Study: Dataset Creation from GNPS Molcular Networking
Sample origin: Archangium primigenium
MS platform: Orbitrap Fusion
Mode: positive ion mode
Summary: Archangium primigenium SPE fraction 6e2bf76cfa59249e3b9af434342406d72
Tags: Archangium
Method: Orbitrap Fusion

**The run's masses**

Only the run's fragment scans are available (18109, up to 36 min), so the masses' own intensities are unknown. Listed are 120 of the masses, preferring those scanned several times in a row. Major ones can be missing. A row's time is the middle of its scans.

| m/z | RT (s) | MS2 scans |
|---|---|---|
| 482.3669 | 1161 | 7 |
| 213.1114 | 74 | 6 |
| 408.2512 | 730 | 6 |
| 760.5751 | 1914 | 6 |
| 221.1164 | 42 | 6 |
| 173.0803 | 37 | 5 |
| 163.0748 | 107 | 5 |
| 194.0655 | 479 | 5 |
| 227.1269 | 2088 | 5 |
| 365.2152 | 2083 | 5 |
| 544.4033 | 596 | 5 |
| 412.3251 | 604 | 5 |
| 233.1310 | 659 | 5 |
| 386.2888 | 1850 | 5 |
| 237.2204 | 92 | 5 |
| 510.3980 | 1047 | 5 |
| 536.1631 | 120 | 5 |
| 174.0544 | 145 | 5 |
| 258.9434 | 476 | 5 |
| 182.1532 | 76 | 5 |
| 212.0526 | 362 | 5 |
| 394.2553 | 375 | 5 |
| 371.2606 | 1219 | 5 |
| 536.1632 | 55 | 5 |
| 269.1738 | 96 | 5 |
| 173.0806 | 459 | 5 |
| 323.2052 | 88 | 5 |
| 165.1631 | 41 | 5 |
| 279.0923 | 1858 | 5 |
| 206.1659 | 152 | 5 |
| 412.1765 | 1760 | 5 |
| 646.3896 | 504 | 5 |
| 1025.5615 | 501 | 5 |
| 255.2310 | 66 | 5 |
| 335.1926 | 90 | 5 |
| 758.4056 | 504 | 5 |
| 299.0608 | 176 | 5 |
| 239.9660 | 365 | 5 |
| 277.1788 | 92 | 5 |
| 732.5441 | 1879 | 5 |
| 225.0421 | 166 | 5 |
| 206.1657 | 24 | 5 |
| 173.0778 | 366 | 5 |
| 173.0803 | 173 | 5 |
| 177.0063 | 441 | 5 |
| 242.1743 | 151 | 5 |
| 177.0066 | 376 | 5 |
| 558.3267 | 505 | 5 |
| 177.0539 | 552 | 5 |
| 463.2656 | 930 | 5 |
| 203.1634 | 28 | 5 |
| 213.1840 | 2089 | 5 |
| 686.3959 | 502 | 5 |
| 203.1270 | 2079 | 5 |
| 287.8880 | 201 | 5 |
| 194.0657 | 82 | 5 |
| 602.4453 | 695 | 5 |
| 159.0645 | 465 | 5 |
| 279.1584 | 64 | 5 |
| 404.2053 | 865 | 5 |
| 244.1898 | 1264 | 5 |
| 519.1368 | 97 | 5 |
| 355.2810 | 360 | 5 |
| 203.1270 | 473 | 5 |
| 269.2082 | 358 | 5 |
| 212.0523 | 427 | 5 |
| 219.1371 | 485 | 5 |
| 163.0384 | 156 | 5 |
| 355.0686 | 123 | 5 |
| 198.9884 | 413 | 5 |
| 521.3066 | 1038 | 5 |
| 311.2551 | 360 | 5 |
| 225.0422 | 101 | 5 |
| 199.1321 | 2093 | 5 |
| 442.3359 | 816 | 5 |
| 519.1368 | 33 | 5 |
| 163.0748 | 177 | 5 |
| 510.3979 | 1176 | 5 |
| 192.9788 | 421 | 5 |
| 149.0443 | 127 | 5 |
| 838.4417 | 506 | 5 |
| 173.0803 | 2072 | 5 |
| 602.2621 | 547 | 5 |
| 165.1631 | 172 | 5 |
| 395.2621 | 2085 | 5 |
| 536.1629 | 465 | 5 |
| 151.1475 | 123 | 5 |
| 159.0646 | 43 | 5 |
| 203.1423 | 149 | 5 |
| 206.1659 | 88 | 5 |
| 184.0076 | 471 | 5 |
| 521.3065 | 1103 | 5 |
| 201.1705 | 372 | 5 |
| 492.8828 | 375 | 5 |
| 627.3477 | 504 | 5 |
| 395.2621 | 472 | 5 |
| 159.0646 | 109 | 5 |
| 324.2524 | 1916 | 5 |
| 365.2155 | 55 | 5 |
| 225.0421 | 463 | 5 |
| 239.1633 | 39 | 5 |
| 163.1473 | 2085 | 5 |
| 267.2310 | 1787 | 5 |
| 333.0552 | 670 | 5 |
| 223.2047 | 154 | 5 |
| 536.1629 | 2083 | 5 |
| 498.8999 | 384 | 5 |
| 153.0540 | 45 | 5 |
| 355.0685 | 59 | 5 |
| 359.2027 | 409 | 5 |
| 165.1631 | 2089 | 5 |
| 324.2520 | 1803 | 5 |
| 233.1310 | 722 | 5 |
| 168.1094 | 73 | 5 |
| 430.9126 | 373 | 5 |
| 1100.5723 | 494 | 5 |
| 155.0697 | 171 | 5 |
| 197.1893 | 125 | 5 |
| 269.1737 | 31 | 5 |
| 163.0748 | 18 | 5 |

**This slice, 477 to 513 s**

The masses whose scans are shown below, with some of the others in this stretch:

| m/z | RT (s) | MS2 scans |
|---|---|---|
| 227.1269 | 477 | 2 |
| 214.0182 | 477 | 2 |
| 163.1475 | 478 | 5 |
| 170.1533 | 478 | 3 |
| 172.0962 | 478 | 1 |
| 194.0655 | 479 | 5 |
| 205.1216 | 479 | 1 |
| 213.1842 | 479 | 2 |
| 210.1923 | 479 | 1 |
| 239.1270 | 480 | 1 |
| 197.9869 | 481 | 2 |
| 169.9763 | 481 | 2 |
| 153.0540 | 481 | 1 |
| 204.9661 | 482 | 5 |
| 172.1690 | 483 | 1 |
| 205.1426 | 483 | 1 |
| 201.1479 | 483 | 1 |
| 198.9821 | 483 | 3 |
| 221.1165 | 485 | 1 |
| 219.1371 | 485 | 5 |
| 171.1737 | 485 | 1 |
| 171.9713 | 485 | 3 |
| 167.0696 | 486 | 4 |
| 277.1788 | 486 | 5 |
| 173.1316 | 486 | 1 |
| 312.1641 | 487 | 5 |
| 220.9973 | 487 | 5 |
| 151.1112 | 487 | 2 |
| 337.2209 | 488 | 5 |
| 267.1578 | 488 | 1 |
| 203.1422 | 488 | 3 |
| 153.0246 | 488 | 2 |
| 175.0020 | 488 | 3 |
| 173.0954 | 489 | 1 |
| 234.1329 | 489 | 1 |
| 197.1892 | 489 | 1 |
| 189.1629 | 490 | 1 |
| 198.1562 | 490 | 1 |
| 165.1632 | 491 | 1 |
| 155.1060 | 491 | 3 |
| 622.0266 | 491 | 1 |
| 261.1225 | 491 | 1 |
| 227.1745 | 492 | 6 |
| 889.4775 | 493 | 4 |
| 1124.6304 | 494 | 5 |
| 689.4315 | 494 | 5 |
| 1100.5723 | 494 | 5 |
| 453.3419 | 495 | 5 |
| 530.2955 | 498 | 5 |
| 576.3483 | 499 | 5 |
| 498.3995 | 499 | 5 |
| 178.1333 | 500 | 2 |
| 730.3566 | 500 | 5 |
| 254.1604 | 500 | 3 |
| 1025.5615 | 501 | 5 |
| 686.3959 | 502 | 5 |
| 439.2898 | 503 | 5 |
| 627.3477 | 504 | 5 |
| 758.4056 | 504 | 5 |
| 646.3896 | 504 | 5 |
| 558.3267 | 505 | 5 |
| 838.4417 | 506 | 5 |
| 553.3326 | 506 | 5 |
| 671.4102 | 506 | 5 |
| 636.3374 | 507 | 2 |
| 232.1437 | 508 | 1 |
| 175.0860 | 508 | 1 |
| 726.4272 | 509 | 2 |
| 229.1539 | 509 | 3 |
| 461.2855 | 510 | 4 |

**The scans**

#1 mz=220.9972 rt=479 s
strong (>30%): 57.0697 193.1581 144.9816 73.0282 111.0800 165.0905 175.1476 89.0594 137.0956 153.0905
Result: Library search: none. No confident formula. Low-mass fragments fit 73.0282 C3H5O2+.

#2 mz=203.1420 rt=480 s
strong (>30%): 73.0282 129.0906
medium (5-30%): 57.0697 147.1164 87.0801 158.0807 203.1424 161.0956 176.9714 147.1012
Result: Composition C14H19O+; not identified further. Some main peaks are unassigned, so the spectrum may be mixed.

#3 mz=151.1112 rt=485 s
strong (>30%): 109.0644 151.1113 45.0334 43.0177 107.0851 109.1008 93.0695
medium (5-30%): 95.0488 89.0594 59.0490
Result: Composition C10H15O+; not identified further. Confidence 1.00.
Fragment ions: 43.0177 = C2H3O+; 45.0334 = C2H5O+; 59.0490 = C3H7O+ (loss of C7H8); 93.0695 = C7H9+ (loss of C3H6O); 95.0488 = C6H7O+ (loss of C4H8); 107.0851 = C8H11+ (loss of C2H4O); 109.0644 = C7H9O+ (loss of C3H6); 109.1008 = C8H13+ (loss of C2H2O); 151.1113 = C10H15O+ precursor

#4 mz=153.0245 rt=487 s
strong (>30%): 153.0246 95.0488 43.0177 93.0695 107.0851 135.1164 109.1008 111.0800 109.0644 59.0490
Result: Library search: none. No confident formula.

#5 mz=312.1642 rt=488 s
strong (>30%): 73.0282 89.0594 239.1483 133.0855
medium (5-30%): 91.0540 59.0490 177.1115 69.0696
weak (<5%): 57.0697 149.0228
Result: Ion C12H26NO8+, likely [M+NH4]+ of C12H22O8; structure open. Confidence 0.76.
Possible structures for C12H22O8 [M+NH4]+ (probability): O=COCCOCCOCCOCCOCCOC=O (in silico) 14%; O=C(O)CCOCCOCCOCCOCCC(=O)O 7%; none of these 79%
Fragment ions: 57.0697 = C4H9+; 59.0490 = C3H7O+; 69.0696 = C5H9+; 73.0282 = C3H5O2+; 89.0594 = C4H9O2+; 91.0540 = C7H7+; 149.0228 = C8H5O3+; 177.1115 = C8H17O4+; 239.1483 = C10H23O6+ (loss of C2H3NO2)

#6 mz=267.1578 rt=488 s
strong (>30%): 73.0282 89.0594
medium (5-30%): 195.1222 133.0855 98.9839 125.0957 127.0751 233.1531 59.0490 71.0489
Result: Ion C15H23O4+, likely [M+H]+ of C15H22O4; structure open. Confidence 0.92.
Fragment ions: 59.0490 = C3H7O+; 71.0489 = C4H7O+; 73.0282 = C3H5O2+; 125.0957 = C8H13O+; 127.0751 = C7H11O2+

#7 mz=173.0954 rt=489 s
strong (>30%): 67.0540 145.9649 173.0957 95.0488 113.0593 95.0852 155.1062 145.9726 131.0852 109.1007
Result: Composition C12H13O+; not identified further.

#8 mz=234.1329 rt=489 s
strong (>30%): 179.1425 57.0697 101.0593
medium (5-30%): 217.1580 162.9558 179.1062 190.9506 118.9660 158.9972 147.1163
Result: Ion C10H20NO5+, likely [M+NH4]+ of C10H16O5; structure open. Some main peaks are unassigned, so the spectrum may be mixed.

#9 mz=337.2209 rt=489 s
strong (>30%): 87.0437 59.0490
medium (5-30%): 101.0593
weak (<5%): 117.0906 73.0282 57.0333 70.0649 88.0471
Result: Ion C16H33O7+, likely [M+H]+ of C16H32O7; structure open. Confidence 0.88.
Fragment ions: 59.0490 = C3H7O+; 87.0437 = C4H7O2+; 101.0593 = C5H9O2+; 117.0906 = C6H13O2+

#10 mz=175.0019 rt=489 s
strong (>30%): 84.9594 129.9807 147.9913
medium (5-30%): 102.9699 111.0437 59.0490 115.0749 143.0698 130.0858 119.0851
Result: Likely calcium adduct ion: CaC3H7N2O4+. Confidence 0.57.

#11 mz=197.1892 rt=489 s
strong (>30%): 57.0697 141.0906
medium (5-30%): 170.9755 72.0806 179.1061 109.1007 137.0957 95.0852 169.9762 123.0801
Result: Composition C13H25O+; not identified further.

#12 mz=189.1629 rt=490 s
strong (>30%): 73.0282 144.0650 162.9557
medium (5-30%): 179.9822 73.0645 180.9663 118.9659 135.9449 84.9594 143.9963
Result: Ion formula probably C14H21+. This spectrum alone may not be enough to confirm it. Some main peaks are unassigned, so the spectrum may be mixed.

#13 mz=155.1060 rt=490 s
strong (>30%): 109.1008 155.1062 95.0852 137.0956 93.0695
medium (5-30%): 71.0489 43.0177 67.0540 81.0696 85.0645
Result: Composition C9H15O2+; not identified further. Confidence 1.00.
Fragment ions: 43.0177 = C2H3O+; 67.0540 = C5H7+ (loss of C4H8O2); 71.0489 = C4H7O+ (loss of C5H8O); 81.0696 = C6H9+ (loss of C3H6O2); 85.0645 = C5H9O+ (loss of C4H6O); 93.0695 = C7H9+ (loss of C2H6O2); 95.0852 = C7H11+ (loss of C2H4O2); 109.1008 = C8H13+ (loss of CH2O2); 137.0956 = C9H13O+ (loss of H2O); 155.1062 = C9H15O2+ precursor

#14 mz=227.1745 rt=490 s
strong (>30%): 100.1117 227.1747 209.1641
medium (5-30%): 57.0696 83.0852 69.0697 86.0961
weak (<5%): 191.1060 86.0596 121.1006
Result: Composition C12H23N2O2+; not identified further. Confidence 0.95.
Fragment ions: 57.0696 = C4H9+; 69.0697 = C5H9+; 83.0852 = C6H11+; 86.0596 = C4H8NO+; 86.0961 = C5H12N+; 100.1117 = C6H14N+; 121.1006 = C9H13+; 209.1641 = C12H21N2O+ (loss of H2O); 227.1747 = C12H23N2O2+ precursor

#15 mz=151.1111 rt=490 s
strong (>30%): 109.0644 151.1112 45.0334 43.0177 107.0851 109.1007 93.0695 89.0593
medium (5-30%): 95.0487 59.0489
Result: Composition C10H15O+; not identified further. Confidence 1.00.
Fragment ions: 43.0177 = C2H3O+; 45.0334 = C2H5O+; 59.0489 = C3H7O+ (loss of C7H8); 93.0695 = C7H9+ (loss of C3H6O); 95.0487 = C6H7O+ (loss of C4H8); 107.0851 = C8H11+ (loss of C2H4O); 109.0644 = C7H9O+ (loss of C3H6); 109.1007 = C8H13+ (loss of C2H2O); 151.1112 = C10H15O+ precursor

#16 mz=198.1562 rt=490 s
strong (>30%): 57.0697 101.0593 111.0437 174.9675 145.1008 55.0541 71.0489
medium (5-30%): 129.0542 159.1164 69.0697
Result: Ion formula probably C12H21O2+. The selected precursor is its M+1 isotope peak. Confidence 0.82.

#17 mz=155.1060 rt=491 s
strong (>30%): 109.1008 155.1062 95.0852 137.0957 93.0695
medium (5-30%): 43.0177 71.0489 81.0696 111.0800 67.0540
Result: Composition C9H15O2+; not identified further. Confidence 1.00.
Fragment ions: 43.0177 = C2H3O+; 67.0540 = C5H7+ (loss of C4H8O2); 71.0489 = C4H7O+ (loss of C5H8O); 81.0696 = C6H9+ (loss of C3H6O2); 93.0695 = C7H9+ (loss of C2H6O2); 95.0852 = C7H11+ (loss of C2H4O2); 109.1008 = C8H13+ (loss of CH2O2); 111.0800 = C7H11O+ (loss of C2H4O); 137.0957 = C9H13O+ (loss of H2O); 155.1062 = C9H15O2+ precursor

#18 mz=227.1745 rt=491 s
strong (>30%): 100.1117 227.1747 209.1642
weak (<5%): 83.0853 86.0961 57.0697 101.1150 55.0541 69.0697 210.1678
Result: Composition C12H23N2O2+; not identified further. Confidence 1.00.
Fragment ions: 83.0853 = C6H11+; 100.1117 = C6H14N+; 209.1642 = C12H21N2O+ (loss of H2O); 227.1747 = C12H23N2O2+ precursor

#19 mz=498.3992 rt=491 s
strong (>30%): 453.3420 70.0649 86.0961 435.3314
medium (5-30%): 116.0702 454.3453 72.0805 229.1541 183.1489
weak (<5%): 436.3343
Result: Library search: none. No confident formula. Mass differences fit C2H7N to 453.3420. Low-mass fragments fit 116.0702 C5H10NO2+, 86.0961 C5H12N+, 72.0805 C4H10N+, 70.0649 C4H8N+.

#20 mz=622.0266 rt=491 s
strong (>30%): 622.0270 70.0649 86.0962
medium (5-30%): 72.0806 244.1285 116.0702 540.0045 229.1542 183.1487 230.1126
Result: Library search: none. No confident formula. Low-mass fragments fit 116.0702 C5H10NO2+, 86.0962 C5H12N+, 72.0806 C4H10N+, 70.0649 C4H8N+.

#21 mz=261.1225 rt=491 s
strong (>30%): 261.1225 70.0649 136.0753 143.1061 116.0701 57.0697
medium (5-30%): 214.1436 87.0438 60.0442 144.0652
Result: [M+H]+ of C14H16N2O3; a weak lead is cyclo(tyrosyl-prolyl), O=C1NC(Cc2ccc(O)cc2)C(=O)N2CCCC12 or something close to it. Confidence 0.56.
Fragment ions: 57.0697 = C4H9+; 60.0442 = C2H6NO+; 70.0649 = C4H8N+; 87.0438 = C4H7O2+; 116.0701 = C5H10NO2+; 136.0753 = C8H10NO+; 144.0652 = C6H10NO3+; 261.1225 = C14H17N2O3+ precursor

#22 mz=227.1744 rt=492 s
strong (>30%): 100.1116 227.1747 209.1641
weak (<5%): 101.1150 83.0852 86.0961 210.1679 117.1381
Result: Composition C12H23N2O2+; not identified further. Confidence 1.00.
Fragment ions: 100.1116 = C6H14N+; 209.1641 = C12H21N2O+ (loss of H2O); 227.1747 = C12H23N2O2+ precursor

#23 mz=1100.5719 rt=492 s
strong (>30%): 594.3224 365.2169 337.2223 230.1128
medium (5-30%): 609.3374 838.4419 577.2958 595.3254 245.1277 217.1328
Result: Composition C55H78N11O13+; not identified further. Confidence 0.98.
Fragment ions: 217.1328 = C13H17N2O+; 230.1128 = C9H16N3O4+; 245.1277 = C14H17N2O2+; 337.2223 = C17H29N4O3+; 365.2169 = C18H29N4O4+

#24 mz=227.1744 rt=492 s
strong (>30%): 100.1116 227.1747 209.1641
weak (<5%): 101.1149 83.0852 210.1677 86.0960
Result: Composition C12H23N2O2+; not identified further. Confidence 1.00.
Fragment ions: 100.1116 = C6H14N+; 209.1641 = C12H21N2O+ (loss of H2O); 227.1747 = C12H23N2O2+ precursor

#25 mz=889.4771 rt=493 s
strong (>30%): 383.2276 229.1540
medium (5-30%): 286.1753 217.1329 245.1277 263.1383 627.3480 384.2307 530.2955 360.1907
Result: [M+H]+ of C46H64N8O10; a weak lead is CCC(C)C(NC(=O)C1CCCN1C(=O)CNC(=O)C1CCCN1C(=O)C(Cc1ccccc1)NC(=O)C1CCCN1C(=O)C(Cc1ccc(O)cc1)NC(=O)C(N)C(C)C)C(=O)O or something close to it. Confidence 0.51.
Possible structures for C46H64N8O10 [M+H]+ (probability): CCC(C)C(NC(=O)C1CCCN1C(=O)CNC(=O)C1CCCN1C(=O)C(Cc1ccccc1)NC(=O)C1CCCN1C(=O)C(Cc1ccc(O)cc1)NC(=O)C(N)C(C)C)C(=O)O 30%; none of these 70%
Fragment ions: 217.1329 = C13H17N2O+; 229.1540 = C11H21N2O3+; 245.1277 = C14H17N2O2+; 263.1383 = C14H19N2O3+; 286.1753 = C13H24N3O4+; 360.1907 = C19H26N3O4+; 383.2276 = C18H31N4O5+; 627.3480 = C32H47N6O7+

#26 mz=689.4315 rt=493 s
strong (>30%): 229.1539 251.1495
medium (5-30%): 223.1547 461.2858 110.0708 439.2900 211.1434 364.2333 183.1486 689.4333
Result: [M+H]+ of C34H56N8O7; a weak lead is CC(C)CC(NC(=O)C1CCCN1C(=O)C(CC(C)C)NC(=O)C1CCCN1C(=O)C(CC(C)C)NC(=O)C(N)Cc1cnc[nH]1)C(=O)O or something close to it. Confidence 0.51.
Possible structures for C34H56N8O7 [M+H]+ (probability): CC(C)CC(NC(=O)C1CCCN1C(=O)C(CC(C)C)NC(=O)C1CCCN1C(=O)C(CC(C)C)NC(=O)C(N)Cc1cnc[nH]1)C(=O)O 31%; CC(C)CC(N)C(=O)NC(Cc1cnc[nH]1)C(=O)NC(CC(C)C)C(=O)N1CCCC1C(=O)NC(CC(C)C)C(=O)N1CCCC1C(=O)O 4%; none of these 65%
Fragment ions: 110.0708 = C5H8N3+; 183.1486 = C10H19N2O+; 211.1434 = C11H19N2O2+; 223.1547 = C11H19N4O+; 229.1539 = C11H21N2O3+; 251.1495 = C12H19N4O2+; 364.2333 = C18H30N5O3+; 461.2858 = C23H37N6O4+; 689.4333 = C34H57N8O7+ precursor

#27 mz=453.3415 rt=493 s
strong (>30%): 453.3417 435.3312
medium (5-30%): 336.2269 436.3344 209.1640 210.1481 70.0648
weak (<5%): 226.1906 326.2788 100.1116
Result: Composition C24H45N4O4+; not identified further. Confidence 1.00.
Fragment ions: 70.0648 = C4H8N+; 100.1116 = C6H14N+; 209.1640 = C12H21N2O+; 210.1481 = C12H20NO2+; 226.1906 = C12H24N3O+; 326.2788 = C18H36N3O2+; 336.2269 = C18H30N3O3+; 435.3312 = C24H43N4O3+ (loss of H2O); 453.3417 = C24H45N4O4+ precursor

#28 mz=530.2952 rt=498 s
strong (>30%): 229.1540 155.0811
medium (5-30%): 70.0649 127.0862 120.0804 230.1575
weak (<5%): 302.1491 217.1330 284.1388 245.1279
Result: [M+H]+ of C27H39N5O6; a weak lead is CCC(C)C(NC(=O)C1CCCN1C(=O)C(Cc1ccccc1)NC(=O)C1CCCN1C(=O)CN)C(=O)O or something close to it. Confidence 0.53.
Possible structures for C27H39N5O6 [M+H]+ (probability): CCC(C)C(NC(=O)C1CCCN1C(=O)C(Cc1ccccc1)NC(=O)C1CCCN1C(=O)CN)C(=O)O 32%; CC(C)CC(NC(=O)C1CCCN1C(=O)C(Cc1ccccc1)NC(=O)C1CCCN1C(=O)CN)C(=O)O 21%; none of these 47%
Fragment ions: 70.0649 = C4H8N+; 120.0804 = C8H10N+; 127.0862 = C6H11N2O+; 155.0811 = C7H11N2O2+; 217.1330 = C13H17N2O+; 229.1540 = C11H21N2O3+; 302.1491 = C16H20N3O3+

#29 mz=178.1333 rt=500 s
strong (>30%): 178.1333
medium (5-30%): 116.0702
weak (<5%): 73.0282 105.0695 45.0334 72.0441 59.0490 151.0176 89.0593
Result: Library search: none. No confident formula. Low-mass fragments fit 105.0695 C8H9+.

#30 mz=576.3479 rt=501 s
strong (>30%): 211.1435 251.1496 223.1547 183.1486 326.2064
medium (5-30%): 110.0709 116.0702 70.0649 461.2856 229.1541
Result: Ion C28H46N7O6+, likely [M+H]+ of C28H45N7O6; structure open. Confidence 0.98.
Fragment ions: 70.0649 = C4H8N+; 110.0709 = C5H8N3+; 116.0702 = C5H10NO2+; 183.1486 = C10H19N2O+; 211.1435 = C11H19N2O2+; 223.1547 = C11H19N4O+; 229.1541 = C11H21N2O3+; 251.1496 = C12H19N4O2+; 326.2064 = C16H28N3O4+; 461.2856 = C23H37N6O4+

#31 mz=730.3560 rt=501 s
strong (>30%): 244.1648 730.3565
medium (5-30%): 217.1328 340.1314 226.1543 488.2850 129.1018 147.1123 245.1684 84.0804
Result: Ion C35H52N7O8S+, likely [M+H]+ of C35H51N7O8S; structure open. Confidence 0.96.
Possible structures for C35H51N7O8S [M+H]+ (probability): CSCCC(NC(=O)C1CCC(=O)N1)C(=O)N1CCCC1C(=O)NC(Cc1ccccc1)C(=O)N1CCCC1C(=O)NC(CCCCN)C(=O)O (in silico) 23%; none of these 77%
Fragment ions: 84.0804 = C5H10N+; 129.1018 = C6H13N2O+; 147.1123 = C6H15N2O2+; 217.1328 = C13H17N2O+; 226.1543 = C11H20N3O2+; 244.1648 = C11H22N3O3+; 730.3565 = C35H52N7O8S+ precursor

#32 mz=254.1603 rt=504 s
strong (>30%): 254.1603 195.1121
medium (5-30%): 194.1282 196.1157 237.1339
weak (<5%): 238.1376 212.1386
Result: Ion C11H20N5O2+, likely [M+H]+ of C11H19N5O2; structure open. Confidence 0.96.
Possible structures for C11H19N5O2 [M+H]+ (probability): Verpacamide A, NC(N)=NCCCC1NC(=O)C2CCCN2C1=O 42%; none of these 58%
Fragment ions: 194.1282 = C10H16N3O+ (loss of CH4N2O); 195.1121 = C10H15N2O2+ (loss of CH5N3); 237.1339 = C11H17N4O2+ (loss of NH3); 254.1603 = C11H20N5O2+ precursor

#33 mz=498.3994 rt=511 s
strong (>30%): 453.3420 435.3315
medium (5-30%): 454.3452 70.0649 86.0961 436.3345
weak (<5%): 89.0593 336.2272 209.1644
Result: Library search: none. No confident formula. Mass differences fit C2H7N to 453.3420. Low-mass fragments fit 86.0961 C5H12N+, 70.0649 C4H8N+.

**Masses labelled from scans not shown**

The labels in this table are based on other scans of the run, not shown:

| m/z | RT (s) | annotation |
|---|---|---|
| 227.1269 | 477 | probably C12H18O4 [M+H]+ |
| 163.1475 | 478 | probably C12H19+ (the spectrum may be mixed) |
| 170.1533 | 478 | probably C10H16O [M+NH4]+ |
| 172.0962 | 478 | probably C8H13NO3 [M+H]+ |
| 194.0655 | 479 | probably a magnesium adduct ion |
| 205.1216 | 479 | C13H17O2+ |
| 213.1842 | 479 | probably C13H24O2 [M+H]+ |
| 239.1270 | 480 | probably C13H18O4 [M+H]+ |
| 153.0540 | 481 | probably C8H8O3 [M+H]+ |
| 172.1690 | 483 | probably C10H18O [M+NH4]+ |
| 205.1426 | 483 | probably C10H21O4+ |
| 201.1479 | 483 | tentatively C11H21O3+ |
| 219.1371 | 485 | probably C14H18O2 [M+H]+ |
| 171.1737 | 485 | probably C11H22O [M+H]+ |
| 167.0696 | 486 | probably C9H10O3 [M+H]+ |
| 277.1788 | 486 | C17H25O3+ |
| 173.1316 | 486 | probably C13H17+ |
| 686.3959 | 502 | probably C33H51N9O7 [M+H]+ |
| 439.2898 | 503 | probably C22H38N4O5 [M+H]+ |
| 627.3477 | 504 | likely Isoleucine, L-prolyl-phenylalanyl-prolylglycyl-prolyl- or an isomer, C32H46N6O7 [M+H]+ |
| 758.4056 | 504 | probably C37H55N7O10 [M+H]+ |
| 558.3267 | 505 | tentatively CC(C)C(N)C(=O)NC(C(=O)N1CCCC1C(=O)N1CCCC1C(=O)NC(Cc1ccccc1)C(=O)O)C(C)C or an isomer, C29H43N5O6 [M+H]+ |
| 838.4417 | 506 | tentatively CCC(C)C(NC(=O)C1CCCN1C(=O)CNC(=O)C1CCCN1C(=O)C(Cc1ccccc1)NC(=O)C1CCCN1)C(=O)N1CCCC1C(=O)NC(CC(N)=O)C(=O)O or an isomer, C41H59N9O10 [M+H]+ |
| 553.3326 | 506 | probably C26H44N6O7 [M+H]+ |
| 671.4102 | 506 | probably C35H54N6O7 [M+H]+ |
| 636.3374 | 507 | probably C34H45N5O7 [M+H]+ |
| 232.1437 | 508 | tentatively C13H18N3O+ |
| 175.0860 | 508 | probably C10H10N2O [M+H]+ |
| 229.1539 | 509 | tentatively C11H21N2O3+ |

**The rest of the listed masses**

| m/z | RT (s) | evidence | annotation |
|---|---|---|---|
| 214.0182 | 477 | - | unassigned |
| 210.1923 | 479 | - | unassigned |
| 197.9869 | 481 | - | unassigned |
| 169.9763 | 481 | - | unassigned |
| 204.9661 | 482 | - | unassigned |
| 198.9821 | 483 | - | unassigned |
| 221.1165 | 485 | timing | probably [M+H-H2O]+ of the molecule that gives 239.1270 (C13H18O4) |
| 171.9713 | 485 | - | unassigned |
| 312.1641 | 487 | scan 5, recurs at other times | probably C12H22O8 [M+NH4]+ (perhaps background, or a peak's tail) |
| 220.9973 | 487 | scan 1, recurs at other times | unassigned (perhaps background, or a peak's tail) |
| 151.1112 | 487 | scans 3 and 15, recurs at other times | C10H15O+ (perhaps background, or a peak's tail) |
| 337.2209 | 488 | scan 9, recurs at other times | probably C16H32O7 [M+H]+ (perhaps background, or a peak's tail) |
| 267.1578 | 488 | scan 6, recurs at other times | probably C15H22O4 [M+H]+ (perhaps background, or a peak's tail) |
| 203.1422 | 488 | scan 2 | probably C14H19O+ (the spectrum may be mixed) |
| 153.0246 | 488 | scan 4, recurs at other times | unassigned (perhaps background, or a peak's tail) |
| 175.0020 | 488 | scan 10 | probably a calcium adduct ion |
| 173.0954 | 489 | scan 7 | probably C12H13O+ |
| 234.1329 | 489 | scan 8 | probably C10H16O5 [M+NH4]+ (the spectrum may be mixed) |
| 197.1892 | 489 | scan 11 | probably C13H25O+ |
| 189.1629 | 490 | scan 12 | tentatively C14H21+ (the spectrum may be mixed) |
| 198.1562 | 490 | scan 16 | perhaps an isotope peak of C12H21O2+ |
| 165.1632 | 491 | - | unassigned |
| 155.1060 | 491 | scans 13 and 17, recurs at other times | C9H15O2+ (perhaps background, or a peak's tail) |
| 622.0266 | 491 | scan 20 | unassigned |
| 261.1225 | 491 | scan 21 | tentatively cyclo(tyrosyl-prolyl) or an isomer, C14H16N2O3 [M+H]+ |
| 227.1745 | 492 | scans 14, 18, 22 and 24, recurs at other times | C12H23N2O2+ (perhaps background, or a peak's tail) |
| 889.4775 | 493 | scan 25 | tentatively CCC(C)C(NC(=O)C1CCCN1C(=O)CNC(=O)C1CCCN1C(=O)C(Cc1ccccc1)NC(=O)C1CCCN1C(=O)C(Cc1ccc(O)cc1)NC(=O)C(N)C(C)C)C(=O)O or an isomer, C46H64N8O10 [M+H]+ |
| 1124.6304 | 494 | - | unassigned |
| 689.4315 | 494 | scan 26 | tentatively CC(C)CC(NC(=O)C1CCCN1C(=O)C(CC(C)C)NC(=O)C1CCCN1C(=O)C(CC(C)C)NC(=O)C(N)Cc1cnc[nH]1)C(=O)O or an isomer, C34H56N8O7 [M+H]+ |
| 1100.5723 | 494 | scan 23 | C55H78N11O13+ |
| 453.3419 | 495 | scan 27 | C24H45N4O4+ |
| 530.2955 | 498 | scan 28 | tentatively CCC(C)C(NC(=O)C1CCCN1C(=O)C(Cc1ccccc1)NC(=O)C1CCCN1C(=O)CN)C(=O)O or an isomer, C27H39N5O6 [M+H]+ |
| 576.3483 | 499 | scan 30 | probably C28H45N7O6 [M+H]+ |
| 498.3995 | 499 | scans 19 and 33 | unassigned |
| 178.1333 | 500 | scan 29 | unassigned |
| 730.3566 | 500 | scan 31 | probably C35H51N7O8S [M+H]+ |
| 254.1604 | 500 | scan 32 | probably C11H19N5O2 [M+H]+ |
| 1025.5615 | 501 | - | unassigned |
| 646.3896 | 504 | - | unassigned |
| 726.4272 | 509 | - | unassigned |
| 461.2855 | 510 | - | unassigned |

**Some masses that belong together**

- At 480 s, 2 masses probably come from one molecule, C13H18O4: 239.1270 [M+H]+ and 221.1165 [M+H-H2O]+.